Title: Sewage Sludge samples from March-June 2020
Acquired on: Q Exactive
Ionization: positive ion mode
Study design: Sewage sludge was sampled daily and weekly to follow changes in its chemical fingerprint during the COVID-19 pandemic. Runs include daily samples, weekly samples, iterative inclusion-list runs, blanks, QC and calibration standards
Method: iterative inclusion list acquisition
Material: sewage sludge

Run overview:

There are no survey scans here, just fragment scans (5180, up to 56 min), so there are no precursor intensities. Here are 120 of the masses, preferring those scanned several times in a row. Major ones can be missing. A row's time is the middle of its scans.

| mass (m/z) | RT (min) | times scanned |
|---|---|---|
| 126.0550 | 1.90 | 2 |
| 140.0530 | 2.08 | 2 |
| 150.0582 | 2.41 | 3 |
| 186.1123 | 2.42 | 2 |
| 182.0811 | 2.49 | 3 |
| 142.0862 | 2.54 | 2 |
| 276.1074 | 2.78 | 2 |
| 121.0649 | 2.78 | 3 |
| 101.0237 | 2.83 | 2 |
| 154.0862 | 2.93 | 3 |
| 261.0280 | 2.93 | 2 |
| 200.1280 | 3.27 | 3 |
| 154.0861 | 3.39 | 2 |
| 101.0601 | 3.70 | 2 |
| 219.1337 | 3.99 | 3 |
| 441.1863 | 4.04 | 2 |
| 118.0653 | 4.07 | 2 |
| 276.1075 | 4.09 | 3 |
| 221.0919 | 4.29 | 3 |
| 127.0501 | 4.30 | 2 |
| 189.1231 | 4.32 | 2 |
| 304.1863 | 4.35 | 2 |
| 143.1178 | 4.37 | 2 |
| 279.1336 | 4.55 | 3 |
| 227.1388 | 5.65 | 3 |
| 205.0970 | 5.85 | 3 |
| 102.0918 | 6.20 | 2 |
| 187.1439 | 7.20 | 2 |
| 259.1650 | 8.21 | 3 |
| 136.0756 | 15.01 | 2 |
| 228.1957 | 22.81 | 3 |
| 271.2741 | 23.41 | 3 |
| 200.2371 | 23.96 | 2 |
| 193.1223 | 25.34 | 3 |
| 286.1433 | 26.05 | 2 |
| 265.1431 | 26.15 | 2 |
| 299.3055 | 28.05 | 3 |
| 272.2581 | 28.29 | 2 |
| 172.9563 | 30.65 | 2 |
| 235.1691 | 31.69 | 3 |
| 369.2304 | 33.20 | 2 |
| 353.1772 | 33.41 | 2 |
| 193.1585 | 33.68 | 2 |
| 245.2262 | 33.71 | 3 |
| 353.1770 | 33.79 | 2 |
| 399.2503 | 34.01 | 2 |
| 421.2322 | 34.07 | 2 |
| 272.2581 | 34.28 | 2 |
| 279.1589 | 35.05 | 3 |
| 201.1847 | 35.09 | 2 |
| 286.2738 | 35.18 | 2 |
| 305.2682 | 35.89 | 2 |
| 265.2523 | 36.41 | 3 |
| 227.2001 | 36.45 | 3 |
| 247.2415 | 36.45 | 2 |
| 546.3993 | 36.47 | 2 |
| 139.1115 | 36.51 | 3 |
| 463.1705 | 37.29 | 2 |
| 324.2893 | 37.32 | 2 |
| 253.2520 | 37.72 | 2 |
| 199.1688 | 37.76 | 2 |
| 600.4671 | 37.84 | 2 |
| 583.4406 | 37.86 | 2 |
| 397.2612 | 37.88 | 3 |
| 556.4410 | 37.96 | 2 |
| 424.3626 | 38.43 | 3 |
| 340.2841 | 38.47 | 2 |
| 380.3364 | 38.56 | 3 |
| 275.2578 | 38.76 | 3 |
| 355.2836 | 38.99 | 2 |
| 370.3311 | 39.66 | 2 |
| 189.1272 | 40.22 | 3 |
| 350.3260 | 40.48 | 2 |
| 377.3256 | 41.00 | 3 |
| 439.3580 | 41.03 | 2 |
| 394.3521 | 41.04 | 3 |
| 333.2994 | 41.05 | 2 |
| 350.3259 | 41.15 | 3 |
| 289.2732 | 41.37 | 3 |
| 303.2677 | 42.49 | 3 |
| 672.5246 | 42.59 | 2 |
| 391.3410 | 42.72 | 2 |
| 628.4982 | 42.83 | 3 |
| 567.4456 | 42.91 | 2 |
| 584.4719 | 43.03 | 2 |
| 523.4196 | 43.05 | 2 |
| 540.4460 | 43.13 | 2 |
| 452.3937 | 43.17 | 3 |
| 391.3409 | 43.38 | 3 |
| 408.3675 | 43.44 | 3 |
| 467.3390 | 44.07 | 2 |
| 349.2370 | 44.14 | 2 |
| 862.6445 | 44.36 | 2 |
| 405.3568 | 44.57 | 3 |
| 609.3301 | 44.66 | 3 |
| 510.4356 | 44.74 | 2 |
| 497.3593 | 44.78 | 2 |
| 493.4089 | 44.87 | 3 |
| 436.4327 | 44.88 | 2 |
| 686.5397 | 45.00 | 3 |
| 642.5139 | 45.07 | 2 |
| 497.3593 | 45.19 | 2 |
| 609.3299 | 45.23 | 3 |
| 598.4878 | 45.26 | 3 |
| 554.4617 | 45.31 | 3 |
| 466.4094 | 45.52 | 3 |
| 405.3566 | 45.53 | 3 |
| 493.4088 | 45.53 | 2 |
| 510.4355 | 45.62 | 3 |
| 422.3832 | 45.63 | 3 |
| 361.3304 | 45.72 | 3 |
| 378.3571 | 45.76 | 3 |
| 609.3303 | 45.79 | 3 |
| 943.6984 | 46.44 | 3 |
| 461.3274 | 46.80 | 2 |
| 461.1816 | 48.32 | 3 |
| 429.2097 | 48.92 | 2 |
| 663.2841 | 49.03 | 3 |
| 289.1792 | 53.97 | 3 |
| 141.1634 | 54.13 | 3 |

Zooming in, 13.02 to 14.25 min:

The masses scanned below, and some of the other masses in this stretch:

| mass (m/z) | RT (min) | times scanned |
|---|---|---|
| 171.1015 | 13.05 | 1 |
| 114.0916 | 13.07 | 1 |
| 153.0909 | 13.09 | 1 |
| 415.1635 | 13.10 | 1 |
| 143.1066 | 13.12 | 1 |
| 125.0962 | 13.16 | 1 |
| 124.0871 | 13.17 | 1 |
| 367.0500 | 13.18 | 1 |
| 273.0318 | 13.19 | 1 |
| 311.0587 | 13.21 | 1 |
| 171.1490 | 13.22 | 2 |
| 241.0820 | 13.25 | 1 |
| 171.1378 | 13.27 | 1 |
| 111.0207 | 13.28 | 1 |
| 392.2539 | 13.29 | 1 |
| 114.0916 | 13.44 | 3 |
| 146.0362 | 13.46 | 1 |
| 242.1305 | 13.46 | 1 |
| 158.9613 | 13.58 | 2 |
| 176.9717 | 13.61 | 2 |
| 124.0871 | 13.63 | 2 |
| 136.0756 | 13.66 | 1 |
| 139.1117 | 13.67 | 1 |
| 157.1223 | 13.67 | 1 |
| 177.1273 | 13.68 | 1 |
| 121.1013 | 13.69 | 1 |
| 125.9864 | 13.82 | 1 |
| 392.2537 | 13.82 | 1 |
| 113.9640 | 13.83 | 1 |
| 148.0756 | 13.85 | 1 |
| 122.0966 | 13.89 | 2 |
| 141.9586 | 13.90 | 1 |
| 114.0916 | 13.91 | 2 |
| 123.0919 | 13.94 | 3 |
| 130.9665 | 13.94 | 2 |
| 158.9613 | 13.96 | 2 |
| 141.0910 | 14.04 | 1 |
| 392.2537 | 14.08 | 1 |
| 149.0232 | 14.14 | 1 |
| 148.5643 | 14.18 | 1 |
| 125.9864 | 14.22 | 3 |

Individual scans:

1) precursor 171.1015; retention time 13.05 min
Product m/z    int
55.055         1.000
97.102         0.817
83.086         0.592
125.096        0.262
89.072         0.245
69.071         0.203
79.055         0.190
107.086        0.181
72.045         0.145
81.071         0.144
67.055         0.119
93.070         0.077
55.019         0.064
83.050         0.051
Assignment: Composition C9H15O3+; not identified further. Likely class: Lactones.
Peaks:
- 55.019 C3H3O+
- 55.055 C4H7+
- 67.055 C5H7+
- 69.071 C5H9+
- 79.055 C6H7+ loss of C3H8O3
- 81.071 C6H9+ loss of C3H6O3
- 83.050 C5H7O+ loss of C4H8O2
- 83.086 C6H11+ loss of C3H4O3
- 93.070 C7H9+ loss of C2H6O3
- 97.102 C7H13+ loss of C2H2O3
- 107.086 C8H11+ loss of CH2O2 + H2O
- 125.096 C8H13O+ loss of CH2O2

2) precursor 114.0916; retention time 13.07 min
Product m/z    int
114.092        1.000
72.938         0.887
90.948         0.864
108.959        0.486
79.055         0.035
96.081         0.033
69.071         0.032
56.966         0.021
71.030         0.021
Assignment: Best ion formula, uncertain: C6H12NO+. Much of the strong signal is not assigned to this ion.

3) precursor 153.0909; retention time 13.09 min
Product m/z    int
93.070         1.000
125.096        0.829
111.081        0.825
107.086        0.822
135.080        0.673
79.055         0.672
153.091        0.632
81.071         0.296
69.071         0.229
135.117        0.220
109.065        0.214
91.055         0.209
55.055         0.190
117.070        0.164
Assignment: Composition C9H13O2+; not identified further.
Peaks:
- 55.055 C4H7+ loss of C5H6O2
- 69.071 C5H9+ loss of C4H4O2
- 79.055 C6H7+ loss of C3H6O2
- 81.071 C6H9+ loss of C3H4O2
- 91.055 C7H7+ loss of C2H6O2
- 93.070 C7H9+ loss of C2H4O2
- 107.086 C8H11+ loss of CH2O2
- 109.065 C7H9O+ loss of C2H4O
- 111.081 C7H11O+ loss of C2H2O
- 117.070 C9H9+ loss of 2 H2O
- 125.096 C8H13O+ loss of CO
- 135.080 C9H11O+ loss of H2O
- 153.091 C9H13O2+ precursor

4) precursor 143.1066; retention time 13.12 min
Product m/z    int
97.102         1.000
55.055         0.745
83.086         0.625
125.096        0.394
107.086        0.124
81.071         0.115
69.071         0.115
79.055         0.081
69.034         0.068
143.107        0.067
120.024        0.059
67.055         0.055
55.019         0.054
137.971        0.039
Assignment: [M+H]+ of C8H14O2; a weak lead is gamma-Octanolactone, CCCCC1CCC(=O)O1 or something close to it. Likely class: Lactones.
Possible structures for C8H14O2 [M+H]+ (probability):
- gamma-Octanolactone, CCCCC1CCC(=O)O1 0.50
- CCCC1CCCC(=O)O1 0.17
- none of these 0.33
Peaks:
- 55.019 C3H3O+ loss of C5H12O
- 55.055 C4H7+ loss of C4H8O2
- 67.055 C5H7+ loss of C3H8O2
- 69.034 C4H5O+ loss of C4H10O
- 69.071 C5H9+ loss of C3H6O2
- 79.055 C6H7+
- 81.071 C6H9+ loss of C2H6O2
- 83.086 C6H11+ loss of C2H4O2
- 97.102 C7H13+ loss of CH2O2
- 107.086 C8H11+ loss of 2 H2O
- 125.096 C8H13O+ loss of H2O
- 143.107 C8H15O2+ precursor

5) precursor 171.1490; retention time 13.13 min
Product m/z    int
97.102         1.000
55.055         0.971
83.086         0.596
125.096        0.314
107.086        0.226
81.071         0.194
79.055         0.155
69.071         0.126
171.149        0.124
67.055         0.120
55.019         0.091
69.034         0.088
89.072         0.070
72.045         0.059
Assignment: Composition C9H19N2O+; not identified further.
Peaks:
- 55.019 C3H3O+
- 55.055 C4H7+
- 67.055 C5H7+
- 69.034 C4H5O+
- 69.071 C5H9+
- 72.045 C3H6NO+ loss of C6H13N
- 79.055 C6H7+
- 81.071 C6H9+ loss of C3H10N2O
- 83.086 C6H11+ loss of C3H8N2O
- 89.072 C3H9N2O+ loss of C6H10
- 97.102 C7H13+ loss of C2H6N2O
- 107.086 C8H11+
- 125.096 C8H13O+ loss of CH6N2
- 171.149 C9H19N2O+ precursor

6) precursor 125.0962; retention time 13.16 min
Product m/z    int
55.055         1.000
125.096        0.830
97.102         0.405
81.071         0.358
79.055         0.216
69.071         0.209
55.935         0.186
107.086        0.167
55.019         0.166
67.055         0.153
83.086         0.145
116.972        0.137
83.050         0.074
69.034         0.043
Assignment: Likely formula C8H12O ([M+H]+, ion C8H13O+).
Peaks:
- 55.019 C3H3O+ loss of C5H10
- 55.055 C4H7+ loss of C4H6O
- 67.055 C5H7+ loss of C3H6O
- 69.034 C4H5O+ loss of C4H8
- 69.071 C5H9+ loss of C3H4O
- 79.055 C6H7+ loss of C2H6O
- 81.071 C6H9+ loss of C2H4O
- 83.050 C5H7O+ loss of C3H6
- 83.086 C6H11+ loss of C2H2O
- 97.102 C7H13+ loss of CO
- 107.086 C8H11+ loss of H2O
- 125.096 C8H13O+ precursor

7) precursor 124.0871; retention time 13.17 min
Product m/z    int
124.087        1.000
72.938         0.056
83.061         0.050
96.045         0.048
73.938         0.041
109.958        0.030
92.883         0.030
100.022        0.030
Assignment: Best ion formula, uncertain: C6H10N3+. This scan alone may not settle the call.

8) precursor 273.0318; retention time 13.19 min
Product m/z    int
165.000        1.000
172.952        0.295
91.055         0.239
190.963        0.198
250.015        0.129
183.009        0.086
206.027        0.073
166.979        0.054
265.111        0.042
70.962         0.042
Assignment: Fragments with one fitting formula: 91.055 C7H7+.

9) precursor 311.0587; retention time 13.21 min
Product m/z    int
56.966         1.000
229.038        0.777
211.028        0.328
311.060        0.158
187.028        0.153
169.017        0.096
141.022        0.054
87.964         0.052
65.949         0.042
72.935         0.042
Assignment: Reads as calcium adduct ion (CaC16H15O4+).

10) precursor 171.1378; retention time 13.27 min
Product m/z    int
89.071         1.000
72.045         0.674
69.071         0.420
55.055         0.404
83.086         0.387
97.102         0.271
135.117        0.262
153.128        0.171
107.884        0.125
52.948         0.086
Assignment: Likely formula C10H18O2 ([M+H]+, ion C10H19O2+).
Possible structures for C10H18O2 [M+H]+ (probability):
- 3-hexenyl butyrate, CCC=CCCOC(=O)CCC 0.24
- delta-Decalactone, CCCCCC1CCCC(=O)O1 0.10
- Citronellic acid, CC(C)=CCCC(C)CC(=O)O 0.06
- 3Z-Hexenyl isobutyrate, CCC=CCCOC(=O)C(C)C 0.04
- none of these 0.56
Peaks:
- 55.055 C4H7+
- 69.071 C5H9+
- 83.086 C6H11+ loss of C4H8O2
- 97.102 C7H13+ loss of C3H6O2
- 135.117 C10H15+ loss of 2 H2O
- 153.128 C10H17O+ loss of H2O

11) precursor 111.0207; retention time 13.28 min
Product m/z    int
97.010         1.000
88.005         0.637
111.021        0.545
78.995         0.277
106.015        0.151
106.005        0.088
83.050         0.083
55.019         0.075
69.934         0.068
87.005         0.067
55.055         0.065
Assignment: Neutral losses: CH4O to 78.995.

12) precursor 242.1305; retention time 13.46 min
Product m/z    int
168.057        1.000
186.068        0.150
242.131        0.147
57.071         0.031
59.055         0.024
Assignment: Best structure, with high confidence: threo-Dihydrobupropion, CC(NC(C)(C)C)C(O)c1cccc(Cl)c1 (C13H20ClNO, [M+H]+). Likely class: Benzene and substituted derivatives.
Possible structures for C13H20ClNO [M+H]+ (probability):
- threo-Dihydrobupropion, CC(NC(C)(C)C)C(O)c1cccc(Cl)c1 0.97
- none of these 0.03
Peaks:
- 168.057 C9H11ClN+ loss of C4H10O
- 186.068 C9H13ClNO+ loss of C4H8
- 242.131 C13H21ClNO+ precursor

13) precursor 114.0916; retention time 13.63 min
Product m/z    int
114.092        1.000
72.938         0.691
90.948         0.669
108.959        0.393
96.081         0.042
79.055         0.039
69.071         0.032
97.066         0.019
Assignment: Best ion formula, uncertain: C6H12NO+. Much of the strong signal is not assigned to this ion.

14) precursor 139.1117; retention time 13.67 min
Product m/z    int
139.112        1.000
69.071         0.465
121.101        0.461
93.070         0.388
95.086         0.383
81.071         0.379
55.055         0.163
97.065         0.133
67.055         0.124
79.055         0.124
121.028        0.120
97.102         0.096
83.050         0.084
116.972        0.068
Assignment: Composition C9H15O+; not identified further.
Peaks:
- 55.055 C4H7+ loss of C5H8O
- 67.055 C5H7+ loss of C4H8O
- 69.071 C5H9+ loss of C4H6O
- 79.055 C6H7+ loss of C3H8O
- 81.071 C6H9+ loss of C3H6O
- 83.050 C5H7O+ loss of C4H8
- 93.070 C7H9+ loss of C2H6O
- 95.086 C7H11+ loss of C2H4O
- 97.065 C6H9O+ loss of C3H6
- 97.102 C7H13+ loss of C2H2O
- 121.101 C9H13+ loss of H2O
- 139.112 C9H15O+ precursor

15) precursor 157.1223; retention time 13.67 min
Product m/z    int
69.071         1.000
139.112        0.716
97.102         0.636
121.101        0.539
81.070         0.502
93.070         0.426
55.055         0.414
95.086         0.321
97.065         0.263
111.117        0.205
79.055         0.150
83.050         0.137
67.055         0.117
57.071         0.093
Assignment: Likely formula C9H16O2 ([M+H]+, ion C9H17O2+).
Possible structures for C9H16O2 [M+H]+ (probability):
- Delta-nonalactone, CCCCC1CCCC(=O)O1 0.09
- -Nonanolactone, CCCCCC1CCC(=O)O1 0.05
- 3-Methyl-4-octanolide, CCCCC1OC(=O)CC1C 0.04
- none of these 0.82
Peaks:
- 55.055 C4H7+
- 57.071 C4H9+
- 67.055 C5H7+ loss of C4H10O2
- 69.071 C5H9+ loss of C4H8O2
- 79.055 C6H7+
- 81.070 C6H9+ loss of C3H8O2
- 83.050 C5H7O+ loss of C4H10O
- 93.070 C7H9+
- 95.086 C7H11+ loss of C2H6O2
- 97.065 C6H9O+ loss of C3H8O
- 97.102 C7H13+ loss of C2H4O2
- 111.117 C8H15+ loss of CH2O2
- 121.101 C9H13+ loss of 2 H2O
- 139.112 C9H15O+ loss of H2O

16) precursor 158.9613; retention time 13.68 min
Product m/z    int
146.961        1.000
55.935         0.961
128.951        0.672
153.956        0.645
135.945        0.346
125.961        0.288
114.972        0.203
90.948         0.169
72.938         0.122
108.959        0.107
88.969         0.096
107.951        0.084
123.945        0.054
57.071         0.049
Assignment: Reads as salt cluster ion.

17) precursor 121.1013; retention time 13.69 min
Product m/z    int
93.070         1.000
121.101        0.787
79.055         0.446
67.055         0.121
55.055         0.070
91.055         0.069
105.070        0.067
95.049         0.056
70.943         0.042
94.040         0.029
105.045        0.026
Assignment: Elutes with scan 15, and together they fit one molecule, C9H16O2, as [M+H]+ there and [M+H-2H2O]+ here. So this ion is probably C9H13+.
Peaks:
- 55.055 C4H7+ loss of C5H6
- 67.055 C5H7+ loss of C4H6
- 79.055 C6H7+ loss of C3H6
- 91.055 C7H7+ loss of C2H6
- 93.070 C7H9+ loss of C2H4
- 105.070 C8H9+ loss of CH4
- 121.101 C9H13+ precursor

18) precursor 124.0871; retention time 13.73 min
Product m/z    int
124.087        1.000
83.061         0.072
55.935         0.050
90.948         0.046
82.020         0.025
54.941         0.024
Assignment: Best ion formula, uncertain: C6H10N3+. This scan alone may not settle the call.

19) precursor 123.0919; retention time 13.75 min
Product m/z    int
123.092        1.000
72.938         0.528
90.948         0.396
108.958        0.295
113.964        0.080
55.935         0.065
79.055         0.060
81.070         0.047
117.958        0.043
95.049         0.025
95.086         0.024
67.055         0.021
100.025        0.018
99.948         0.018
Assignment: Best ion formula, uncertain: C7H11N2+. This spectrum alone may not be enough to confirm it. Much of the strong signal is not assigned to this ion.

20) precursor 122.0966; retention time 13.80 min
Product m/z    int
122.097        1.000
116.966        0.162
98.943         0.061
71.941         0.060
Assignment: Best ion formula, uncertain: C8H12N+. This scan alone may not settle the call.

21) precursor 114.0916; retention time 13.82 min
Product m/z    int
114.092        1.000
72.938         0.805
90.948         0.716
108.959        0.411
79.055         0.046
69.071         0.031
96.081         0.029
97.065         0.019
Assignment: Best ion formula, uncertain: C6H12NO+. Much of the strong signal is not assigned to this ion.

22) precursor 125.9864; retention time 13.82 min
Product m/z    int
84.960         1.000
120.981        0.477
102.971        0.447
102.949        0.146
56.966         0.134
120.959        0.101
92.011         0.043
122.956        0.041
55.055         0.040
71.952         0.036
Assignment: Reads as inorganic or metal-containing ion.

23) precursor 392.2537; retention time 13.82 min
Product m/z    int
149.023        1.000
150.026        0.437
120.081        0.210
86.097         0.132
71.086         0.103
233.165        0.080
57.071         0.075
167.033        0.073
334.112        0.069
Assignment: Best ion formula, uncertain: C21H34N3O4+. This spectrum alone may not be enough to confirm it.
Possible structures for C21H33N3O4 [M+H]+ (probability):
- CC(C)(C)C(=O)Nc1cc(NC(=O)C(C)(C)C)c(O)c(NC(=O)C(C)(C)C)c1 (in silico) 0.11
- none of these 0.89
Peaks:
- 57.071 C4H9+
- 71.086 C5H11+
- 86.097 C5H12N+
- 120.081 C8H10N+
- 149.023 C8H5O3+
- 233.165 C14H21N2O+

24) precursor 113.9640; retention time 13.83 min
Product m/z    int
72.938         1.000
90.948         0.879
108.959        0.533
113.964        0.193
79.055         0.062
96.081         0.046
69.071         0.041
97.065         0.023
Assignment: Reads as iron adduct ion (FeC2H4NO+).

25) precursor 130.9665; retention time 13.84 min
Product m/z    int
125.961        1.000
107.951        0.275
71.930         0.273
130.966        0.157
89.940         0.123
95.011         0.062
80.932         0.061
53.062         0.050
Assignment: Reads as inorganic or metal-containing ion.

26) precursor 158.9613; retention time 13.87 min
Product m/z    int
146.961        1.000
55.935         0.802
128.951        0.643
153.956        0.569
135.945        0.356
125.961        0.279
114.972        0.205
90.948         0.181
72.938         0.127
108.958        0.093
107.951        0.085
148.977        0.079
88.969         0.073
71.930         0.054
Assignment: Reads as inorganic or metal-containing ion.

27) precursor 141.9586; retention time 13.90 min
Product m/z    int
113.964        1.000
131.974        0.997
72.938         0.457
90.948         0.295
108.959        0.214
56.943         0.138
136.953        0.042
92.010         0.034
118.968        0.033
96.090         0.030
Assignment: Reads as inorganic or metal-containing ion.

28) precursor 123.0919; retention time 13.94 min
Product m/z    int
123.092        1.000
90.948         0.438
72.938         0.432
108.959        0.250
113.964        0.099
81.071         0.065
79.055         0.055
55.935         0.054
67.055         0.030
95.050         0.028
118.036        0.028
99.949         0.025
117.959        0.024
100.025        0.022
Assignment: Best ion formula, uncertain: C7H11N2+. This spectrum alone may not be enough to confirm it. Much of the strong signal is not assigned to this ion.

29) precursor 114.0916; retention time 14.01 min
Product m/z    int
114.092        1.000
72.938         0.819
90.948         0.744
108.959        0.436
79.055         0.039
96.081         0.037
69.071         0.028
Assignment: Best ion formula, uncertain: C6H12NO+. Much of the strong signal is not assigned to this ion.

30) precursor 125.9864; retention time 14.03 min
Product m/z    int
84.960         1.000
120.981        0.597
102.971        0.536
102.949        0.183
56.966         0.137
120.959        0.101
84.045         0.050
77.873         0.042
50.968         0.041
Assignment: Reads as inorganic or metal-containing ion.

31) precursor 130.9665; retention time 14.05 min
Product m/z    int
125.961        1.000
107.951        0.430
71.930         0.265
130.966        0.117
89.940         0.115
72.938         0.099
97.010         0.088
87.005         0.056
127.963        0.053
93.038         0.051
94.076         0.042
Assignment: Reads as inorganic or metal-containing ion.

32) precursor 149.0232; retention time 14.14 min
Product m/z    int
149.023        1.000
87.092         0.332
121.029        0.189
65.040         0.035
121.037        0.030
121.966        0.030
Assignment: Composition C8H5O3+; not identified further.

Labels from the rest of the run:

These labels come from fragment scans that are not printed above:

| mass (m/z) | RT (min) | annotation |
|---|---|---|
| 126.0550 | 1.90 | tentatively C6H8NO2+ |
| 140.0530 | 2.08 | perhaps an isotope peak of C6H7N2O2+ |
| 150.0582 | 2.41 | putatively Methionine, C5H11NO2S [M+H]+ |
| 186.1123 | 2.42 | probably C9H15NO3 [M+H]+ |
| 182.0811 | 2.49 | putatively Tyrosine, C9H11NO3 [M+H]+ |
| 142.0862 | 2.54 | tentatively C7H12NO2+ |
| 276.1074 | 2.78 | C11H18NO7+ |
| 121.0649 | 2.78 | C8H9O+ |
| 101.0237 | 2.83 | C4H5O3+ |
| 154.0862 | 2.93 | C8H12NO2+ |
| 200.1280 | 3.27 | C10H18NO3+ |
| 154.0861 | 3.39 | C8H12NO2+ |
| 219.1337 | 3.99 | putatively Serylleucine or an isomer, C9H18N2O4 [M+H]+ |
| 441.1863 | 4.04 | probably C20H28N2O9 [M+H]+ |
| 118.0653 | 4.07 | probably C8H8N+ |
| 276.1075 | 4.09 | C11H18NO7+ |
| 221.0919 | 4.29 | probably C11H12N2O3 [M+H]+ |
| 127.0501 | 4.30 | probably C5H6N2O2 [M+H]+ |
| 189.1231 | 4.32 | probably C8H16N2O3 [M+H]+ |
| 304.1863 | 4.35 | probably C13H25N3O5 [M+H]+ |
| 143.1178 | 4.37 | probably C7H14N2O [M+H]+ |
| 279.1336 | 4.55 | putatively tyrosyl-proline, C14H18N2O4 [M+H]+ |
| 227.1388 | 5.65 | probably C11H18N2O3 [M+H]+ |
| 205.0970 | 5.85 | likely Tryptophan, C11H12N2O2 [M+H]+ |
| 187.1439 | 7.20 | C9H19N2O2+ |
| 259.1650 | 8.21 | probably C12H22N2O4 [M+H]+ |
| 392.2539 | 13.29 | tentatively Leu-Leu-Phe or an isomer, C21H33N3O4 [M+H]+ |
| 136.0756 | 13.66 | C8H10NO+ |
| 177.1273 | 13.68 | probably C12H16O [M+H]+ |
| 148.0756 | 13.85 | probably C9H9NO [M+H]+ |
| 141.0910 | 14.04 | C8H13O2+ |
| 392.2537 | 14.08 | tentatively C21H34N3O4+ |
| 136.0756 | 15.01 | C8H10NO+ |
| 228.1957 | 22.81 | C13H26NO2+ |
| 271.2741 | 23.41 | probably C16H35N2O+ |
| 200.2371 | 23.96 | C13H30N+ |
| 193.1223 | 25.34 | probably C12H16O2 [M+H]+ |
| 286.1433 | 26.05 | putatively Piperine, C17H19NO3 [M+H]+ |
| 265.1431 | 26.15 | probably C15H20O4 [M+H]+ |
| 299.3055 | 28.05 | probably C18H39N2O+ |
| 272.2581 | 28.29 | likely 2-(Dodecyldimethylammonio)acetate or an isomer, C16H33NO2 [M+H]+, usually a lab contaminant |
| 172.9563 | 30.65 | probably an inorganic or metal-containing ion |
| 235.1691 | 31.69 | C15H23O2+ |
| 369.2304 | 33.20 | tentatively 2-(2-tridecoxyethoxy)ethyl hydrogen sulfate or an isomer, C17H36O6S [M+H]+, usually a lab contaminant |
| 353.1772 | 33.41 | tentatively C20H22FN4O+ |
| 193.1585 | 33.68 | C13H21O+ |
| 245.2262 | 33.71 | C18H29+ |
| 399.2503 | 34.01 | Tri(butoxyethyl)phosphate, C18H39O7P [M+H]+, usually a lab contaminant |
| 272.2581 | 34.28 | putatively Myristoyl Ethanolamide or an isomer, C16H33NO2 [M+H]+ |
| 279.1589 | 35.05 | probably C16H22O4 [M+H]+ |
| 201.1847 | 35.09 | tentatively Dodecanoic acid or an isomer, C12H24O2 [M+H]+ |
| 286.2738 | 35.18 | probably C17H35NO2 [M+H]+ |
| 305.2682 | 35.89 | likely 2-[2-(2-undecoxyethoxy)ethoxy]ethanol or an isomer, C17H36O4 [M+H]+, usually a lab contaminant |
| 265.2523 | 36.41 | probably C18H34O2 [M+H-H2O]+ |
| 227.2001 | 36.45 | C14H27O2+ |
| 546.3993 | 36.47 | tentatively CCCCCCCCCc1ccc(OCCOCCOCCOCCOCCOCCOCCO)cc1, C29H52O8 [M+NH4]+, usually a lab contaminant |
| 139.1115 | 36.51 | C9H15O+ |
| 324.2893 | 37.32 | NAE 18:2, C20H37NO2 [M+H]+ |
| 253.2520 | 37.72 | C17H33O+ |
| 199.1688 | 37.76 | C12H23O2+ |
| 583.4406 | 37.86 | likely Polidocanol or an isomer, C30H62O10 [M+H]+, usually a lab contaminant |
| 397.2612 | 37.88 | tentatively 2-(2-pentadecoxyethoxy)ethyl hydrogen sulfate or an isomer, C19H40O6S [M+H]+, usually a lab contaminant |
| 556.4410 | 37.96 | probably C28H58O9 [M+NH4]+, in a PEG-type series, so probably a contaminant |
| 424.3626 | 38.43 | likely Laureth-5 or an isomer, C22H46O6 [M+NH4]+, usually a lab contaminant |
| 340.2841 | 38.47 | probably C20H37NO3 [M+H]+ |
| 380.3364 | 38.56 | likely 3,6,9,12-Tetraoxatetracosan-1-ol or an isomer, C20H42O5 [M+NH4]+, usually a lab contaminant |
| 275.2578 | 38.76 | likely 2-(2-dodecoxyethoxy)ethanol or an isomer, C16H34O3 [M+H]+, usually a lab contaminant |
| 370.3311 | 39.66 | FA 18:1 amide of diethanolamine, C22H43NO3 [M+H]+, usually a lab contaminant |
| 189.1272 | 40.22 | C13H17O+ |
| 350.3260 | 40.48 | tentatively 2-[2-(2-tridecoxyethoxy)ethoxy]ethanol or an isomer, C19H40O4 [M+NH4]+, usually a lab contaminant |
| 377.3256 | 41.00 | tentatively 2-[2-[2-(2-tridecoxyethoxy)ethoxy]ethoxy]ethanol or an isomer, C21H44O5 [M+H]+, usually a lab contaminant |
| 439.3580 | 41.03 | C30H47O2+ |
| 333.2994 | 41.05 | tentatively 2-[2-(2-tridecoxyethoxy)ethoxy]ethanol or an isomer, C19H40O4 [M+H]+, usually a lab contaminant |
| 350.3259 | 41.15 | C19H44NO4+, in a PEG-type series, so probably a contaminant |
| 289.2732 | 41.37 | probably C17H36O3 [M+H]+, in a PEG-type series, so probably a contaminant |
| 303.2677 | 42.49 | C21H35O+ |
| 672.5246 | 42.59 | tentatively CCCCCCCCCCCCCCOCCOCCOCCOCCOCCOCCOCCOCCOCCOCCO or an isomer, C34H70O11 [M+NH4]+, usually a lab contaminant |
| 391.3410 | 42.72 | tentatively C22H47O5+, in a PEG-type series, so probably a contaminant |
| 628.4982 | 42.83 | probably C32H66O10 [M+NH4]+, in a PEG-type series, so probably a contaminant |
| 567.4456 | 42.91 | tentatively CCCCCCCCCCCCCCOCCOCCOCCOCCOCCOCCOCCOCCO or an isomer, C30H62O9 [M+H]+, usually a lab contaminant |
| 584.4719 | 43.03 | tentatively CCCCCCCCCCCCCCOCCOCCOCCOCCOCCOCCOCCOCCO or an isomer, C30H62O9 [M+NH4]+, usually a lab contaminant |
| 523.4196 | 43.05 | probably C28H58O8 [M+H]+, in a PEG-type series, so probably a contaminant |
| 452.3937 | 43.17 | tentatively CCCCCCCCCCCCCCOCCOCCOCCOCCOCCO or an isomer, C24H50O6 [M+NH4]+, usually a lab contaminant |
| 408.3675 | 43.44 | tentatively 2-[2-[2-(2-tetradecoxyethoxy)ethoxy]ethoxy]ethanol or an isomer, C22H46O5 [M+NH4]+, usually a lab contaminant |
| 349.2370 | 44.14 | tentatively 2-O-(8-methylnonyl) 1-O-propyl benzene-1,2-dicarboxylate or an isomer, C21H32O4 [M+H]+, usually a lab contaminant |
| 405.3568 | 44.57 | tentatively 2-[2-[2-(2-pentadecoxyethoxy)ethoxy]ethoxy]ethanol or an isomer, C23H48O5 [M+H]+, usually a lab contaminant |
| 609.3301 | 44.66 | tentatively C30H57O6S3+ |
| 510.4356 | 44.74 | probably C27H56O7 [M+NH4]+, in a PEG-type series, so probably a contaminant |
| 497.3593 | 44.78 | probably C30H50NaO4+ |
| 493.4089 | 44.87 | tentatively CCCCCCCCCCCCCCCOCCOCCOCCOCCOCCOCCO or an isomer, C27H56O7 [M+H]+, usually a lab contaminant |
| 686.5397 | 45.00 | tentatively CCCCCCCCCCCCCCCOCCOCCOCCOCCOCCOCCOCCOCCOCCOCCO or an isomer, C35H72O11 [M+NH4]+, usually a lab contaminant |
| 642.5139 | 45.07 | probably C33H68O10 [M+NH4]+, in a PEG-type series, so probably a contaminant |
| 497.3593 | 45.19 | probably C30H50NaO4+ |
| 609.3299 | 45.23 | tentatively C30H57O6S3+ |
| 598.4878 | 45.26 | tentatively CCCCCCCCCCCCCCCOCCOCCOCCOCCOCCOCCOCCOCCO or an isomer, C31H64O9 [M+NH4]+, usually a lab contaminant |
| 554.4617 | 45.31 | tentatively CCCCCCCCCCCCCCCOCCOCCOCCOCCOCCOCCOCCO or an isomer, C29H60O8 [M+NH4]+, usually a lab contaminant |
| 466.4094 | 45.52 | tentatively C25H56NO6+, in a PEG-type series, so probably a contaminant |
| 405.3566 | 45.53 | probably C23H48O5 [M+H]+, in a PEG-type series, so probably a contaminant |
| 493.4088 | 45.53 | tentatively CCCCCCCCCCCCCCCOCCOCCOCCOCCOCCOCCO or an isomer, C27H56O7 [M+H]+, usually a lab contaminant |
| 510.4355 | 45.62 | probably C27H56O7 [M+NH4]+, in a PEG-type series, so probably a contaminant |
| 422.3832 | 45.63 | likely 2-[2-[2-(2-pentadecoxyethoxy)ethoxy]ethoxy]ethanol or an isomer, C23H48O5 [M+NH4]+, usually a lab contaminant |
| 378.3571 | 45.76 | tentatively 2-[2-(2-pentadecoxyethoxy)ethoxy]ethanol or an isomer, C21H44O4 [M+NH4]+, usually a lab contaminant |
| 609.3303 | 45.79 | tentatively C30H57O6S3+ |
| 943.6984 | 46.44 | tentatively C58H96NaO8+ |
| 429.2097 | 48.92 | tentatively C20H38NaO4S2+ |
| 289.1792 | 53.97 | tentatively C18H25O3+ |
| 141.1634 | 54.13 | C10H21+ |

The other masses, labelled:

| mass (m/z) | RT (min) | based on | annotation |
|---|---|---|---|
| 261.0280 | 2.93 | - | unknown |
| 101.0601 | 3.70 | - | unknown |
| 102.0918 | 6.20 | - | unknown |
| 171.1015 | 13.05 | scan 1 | C9H15O3+ |
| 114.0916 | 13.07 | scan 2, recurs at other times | tentatively C6H12NO+ (the spectrum may be mixed) (perhaps background, or a peak's tail) |
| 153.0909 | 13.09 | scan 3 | C9H13O2+ |
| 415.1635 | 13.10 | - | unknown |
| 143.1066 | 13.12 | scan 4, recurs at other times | tentatively gamma-Octanolactone or an isomer, C8H14O2 [M+H]+ (perhaps background, or a peak's tail) |
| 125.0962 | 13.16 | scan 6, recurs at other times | probably C8H12O [M+H]+ (perhaps background, or a peak's tail) |
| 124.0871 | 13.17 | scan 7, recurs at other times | tentatively C6H10N3+ (perhaps background, or a peak's tail) |
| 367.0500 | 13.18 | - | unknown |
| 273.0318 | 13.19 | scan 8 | unknown |
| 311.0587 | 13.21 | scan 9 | probably a calcium adduct ion |
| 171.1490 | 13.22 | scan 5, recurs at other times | C9H19N2O+ (perhaps background, or a peak's tail) |
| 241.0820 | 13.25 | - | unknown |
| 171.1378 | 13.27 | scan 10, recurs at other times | probably C10H18O2 [M+H]+ (perhaps background, or a peak's tail) |
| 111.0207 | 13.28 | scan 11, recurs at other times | unknown (perhaps background, or a peak's tail) |
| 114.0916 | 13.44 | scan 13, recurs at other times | tentatively C6H12NO+ (the spectrum may be mixed) (perhaps background, or a peak's tail) |
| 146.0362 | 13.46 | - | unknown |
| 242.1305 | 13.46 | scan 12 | threo-Dihydrobupropion, C13H20ClNO [M+H]+ |
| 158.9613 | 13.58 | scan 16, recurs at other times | probably a salt cluster ion (perhaps background, or a peak's tail) |
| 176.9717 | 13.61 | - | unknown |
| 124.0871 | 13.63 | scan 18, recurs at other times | tentatively C6H10N3+ (perhaps background, or a peak's tail) |
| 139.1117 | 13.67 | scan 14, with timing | probably [M+H-H2O]+ of the molecule that gives 157.1223 (C9H16O2) |
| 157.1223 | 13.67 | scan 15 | probably C9H16O2 [M+H]+ |
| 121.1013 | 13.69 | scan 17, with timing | probably [M+H-2H2O]+ of the molecule that gives 157.1223 (C9H16O2) |
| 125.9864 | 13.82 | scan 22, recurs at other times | probably an inorganic or metal-containing ion (perhaps background, or a peak's tail) |
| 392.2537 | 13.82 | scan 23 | tentatively C21H34N3O4+ |
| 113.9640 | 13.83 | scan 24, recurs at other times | probably an iron adduct ion (perhaps background, or a peak's tail) |
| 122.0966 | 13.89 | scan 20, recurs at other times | tentatively C8H12N+ (perhaps background, or a peak's tail) |
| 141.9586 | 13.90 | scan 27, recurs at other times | probably an inorganic or metal-containing ion (perhaps background, or a peak's tail) |
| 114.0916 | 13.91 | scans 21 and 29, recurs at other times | tentatively C6H12NO+ (the spectrum may be mixed) (perhaps background, or a peak's tail) |
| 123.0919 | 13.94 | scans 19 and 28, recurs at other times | tentatively C7H11N2+ (the spectrum may be mixed) (perhaps background, or a peak's tail) |
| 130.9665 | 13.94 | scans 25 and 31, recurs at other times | probably an inorganic or metal-containing ion (perhaps background, or a peak's tail) |
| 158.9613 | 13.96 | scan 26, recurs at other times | probably an inorganic or metal-containing ion (perhaps background, or a peak's tail) |
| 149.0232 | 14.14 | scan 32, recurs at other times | probably C8H5O3+ (perhaps background, or a peak's tail) |
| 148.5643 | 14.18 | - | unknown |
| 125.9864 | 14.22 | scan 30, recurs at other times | probably an inorganic or metal-containing ion (perhaps background, or a peak's tail) |
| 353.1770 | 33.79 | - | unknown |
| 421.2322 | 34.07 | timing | probably [M+Na]+ of the molecule that gives 399.2503 (Tri(butoxyethyl)phosphate), usually a lab contaminant |
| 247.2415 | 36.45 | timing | probably [M+H-2H2O]+ of the molecule that gives 265.2523 (C18H34O2) |
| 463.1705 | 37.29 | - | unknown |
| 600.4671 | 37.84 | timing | probably [M+NH4]+ of the molecule that gives 583.4406 (likely Polidocanol or an isomer), usually a lab contaminant |
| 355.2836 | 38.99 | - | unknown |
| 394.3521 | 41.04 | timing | probably [M+NH4]+ of the molecule that gives 377.3256 (C21H44O5), usually a lab contaminant |
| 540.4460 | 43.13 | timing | probably [M+NH4]+ of the molecule that gives 523.4196 (C28H58O8), in a PEG-type series, so probably a contaminant |
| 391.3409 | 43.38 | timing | probably [M+H]+ of the molecule that gives 408.3675 (C22H46O5), usually a lab contaminant |
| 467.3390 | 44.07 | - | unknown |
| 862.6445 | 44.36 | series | probably a PEG-type polymer or detergent, one of a series with steps of C2H4O |
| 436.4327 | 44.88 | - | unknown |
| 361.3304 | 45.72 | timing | probably [M+H]+ of the molecule that gives 378.3571 (tentatively 2-[2-(2-pentadecoxyethoxy)ethoxy]ethanol or an isomer), usually a lab contaminant |
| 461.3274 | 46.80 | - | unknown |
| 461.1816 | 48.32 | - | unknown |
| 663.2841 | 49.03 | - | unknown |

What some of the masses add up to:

- At 13.67 min, 3 masses probably come from one molecule, C9H16O2: 157.1223 [M+H]+, 139.1117 [M+H-H2O]+ and 121.1013 [M+H-2H2O]+.
- At 34.01 min, 2 masses probably come from one molecule, Tri(butoxyethyl)phosphate (C18H39O7P), usually a lab contaminant: 399.2503 [M+H]+ and 421.2322 [M+Na]+.
- At 36.41 min, 2 masses probably come from one molecule, C18H34O2: 265.2523 [M+H-H2O]+ and 247.2415 [M+H-2H2O]+.
- At 37.86 min, 2 masses probably come from one molecule, likely Polidocanol or an isomer (C30H62O10), usually a lab contaminant: 583.4406 [M+H]+ and 600.4671 [M+NH4]+.
- At 41.00 min, 2 masses probably come from one molecule, tentatively 2-[2-[2-(2-tridecoxyethoxy)ethoxy]ethoxy]ethanol or an isomer (C21H44O5), usually a lab contaminant: 377.3256 [M+H]+ and 394.3521 [M+NH4]+.
- At 43.05 min, 2 masses probably come from one molecule, C28H58O8, in a PEG-type series, so probably a contaminant: 523.4196 [M+H]+ and 540.4460 [M+NH4]+.
- At 43.44 min, 2 masses probably come from one molecule, tentatively 2-[2-[2-(2-tetradecoxyethoxy)ethoxy]ethoxy]ethanol or an isomer (C22H46O5), usually a lab contaminant: 408.3675 [M+NH4]+ and 391.3409 [M+H]+.
- At 45.76 min, 2 masses probably come from one molecule, tentatively 2-[2-(2-pentadecoxyethoxy)ethoxy]ethanol or an isomer (C21H44O4), usually a lab contaminant: 378.3571 [M+NH4]+ and 361.3304 [M+H]+.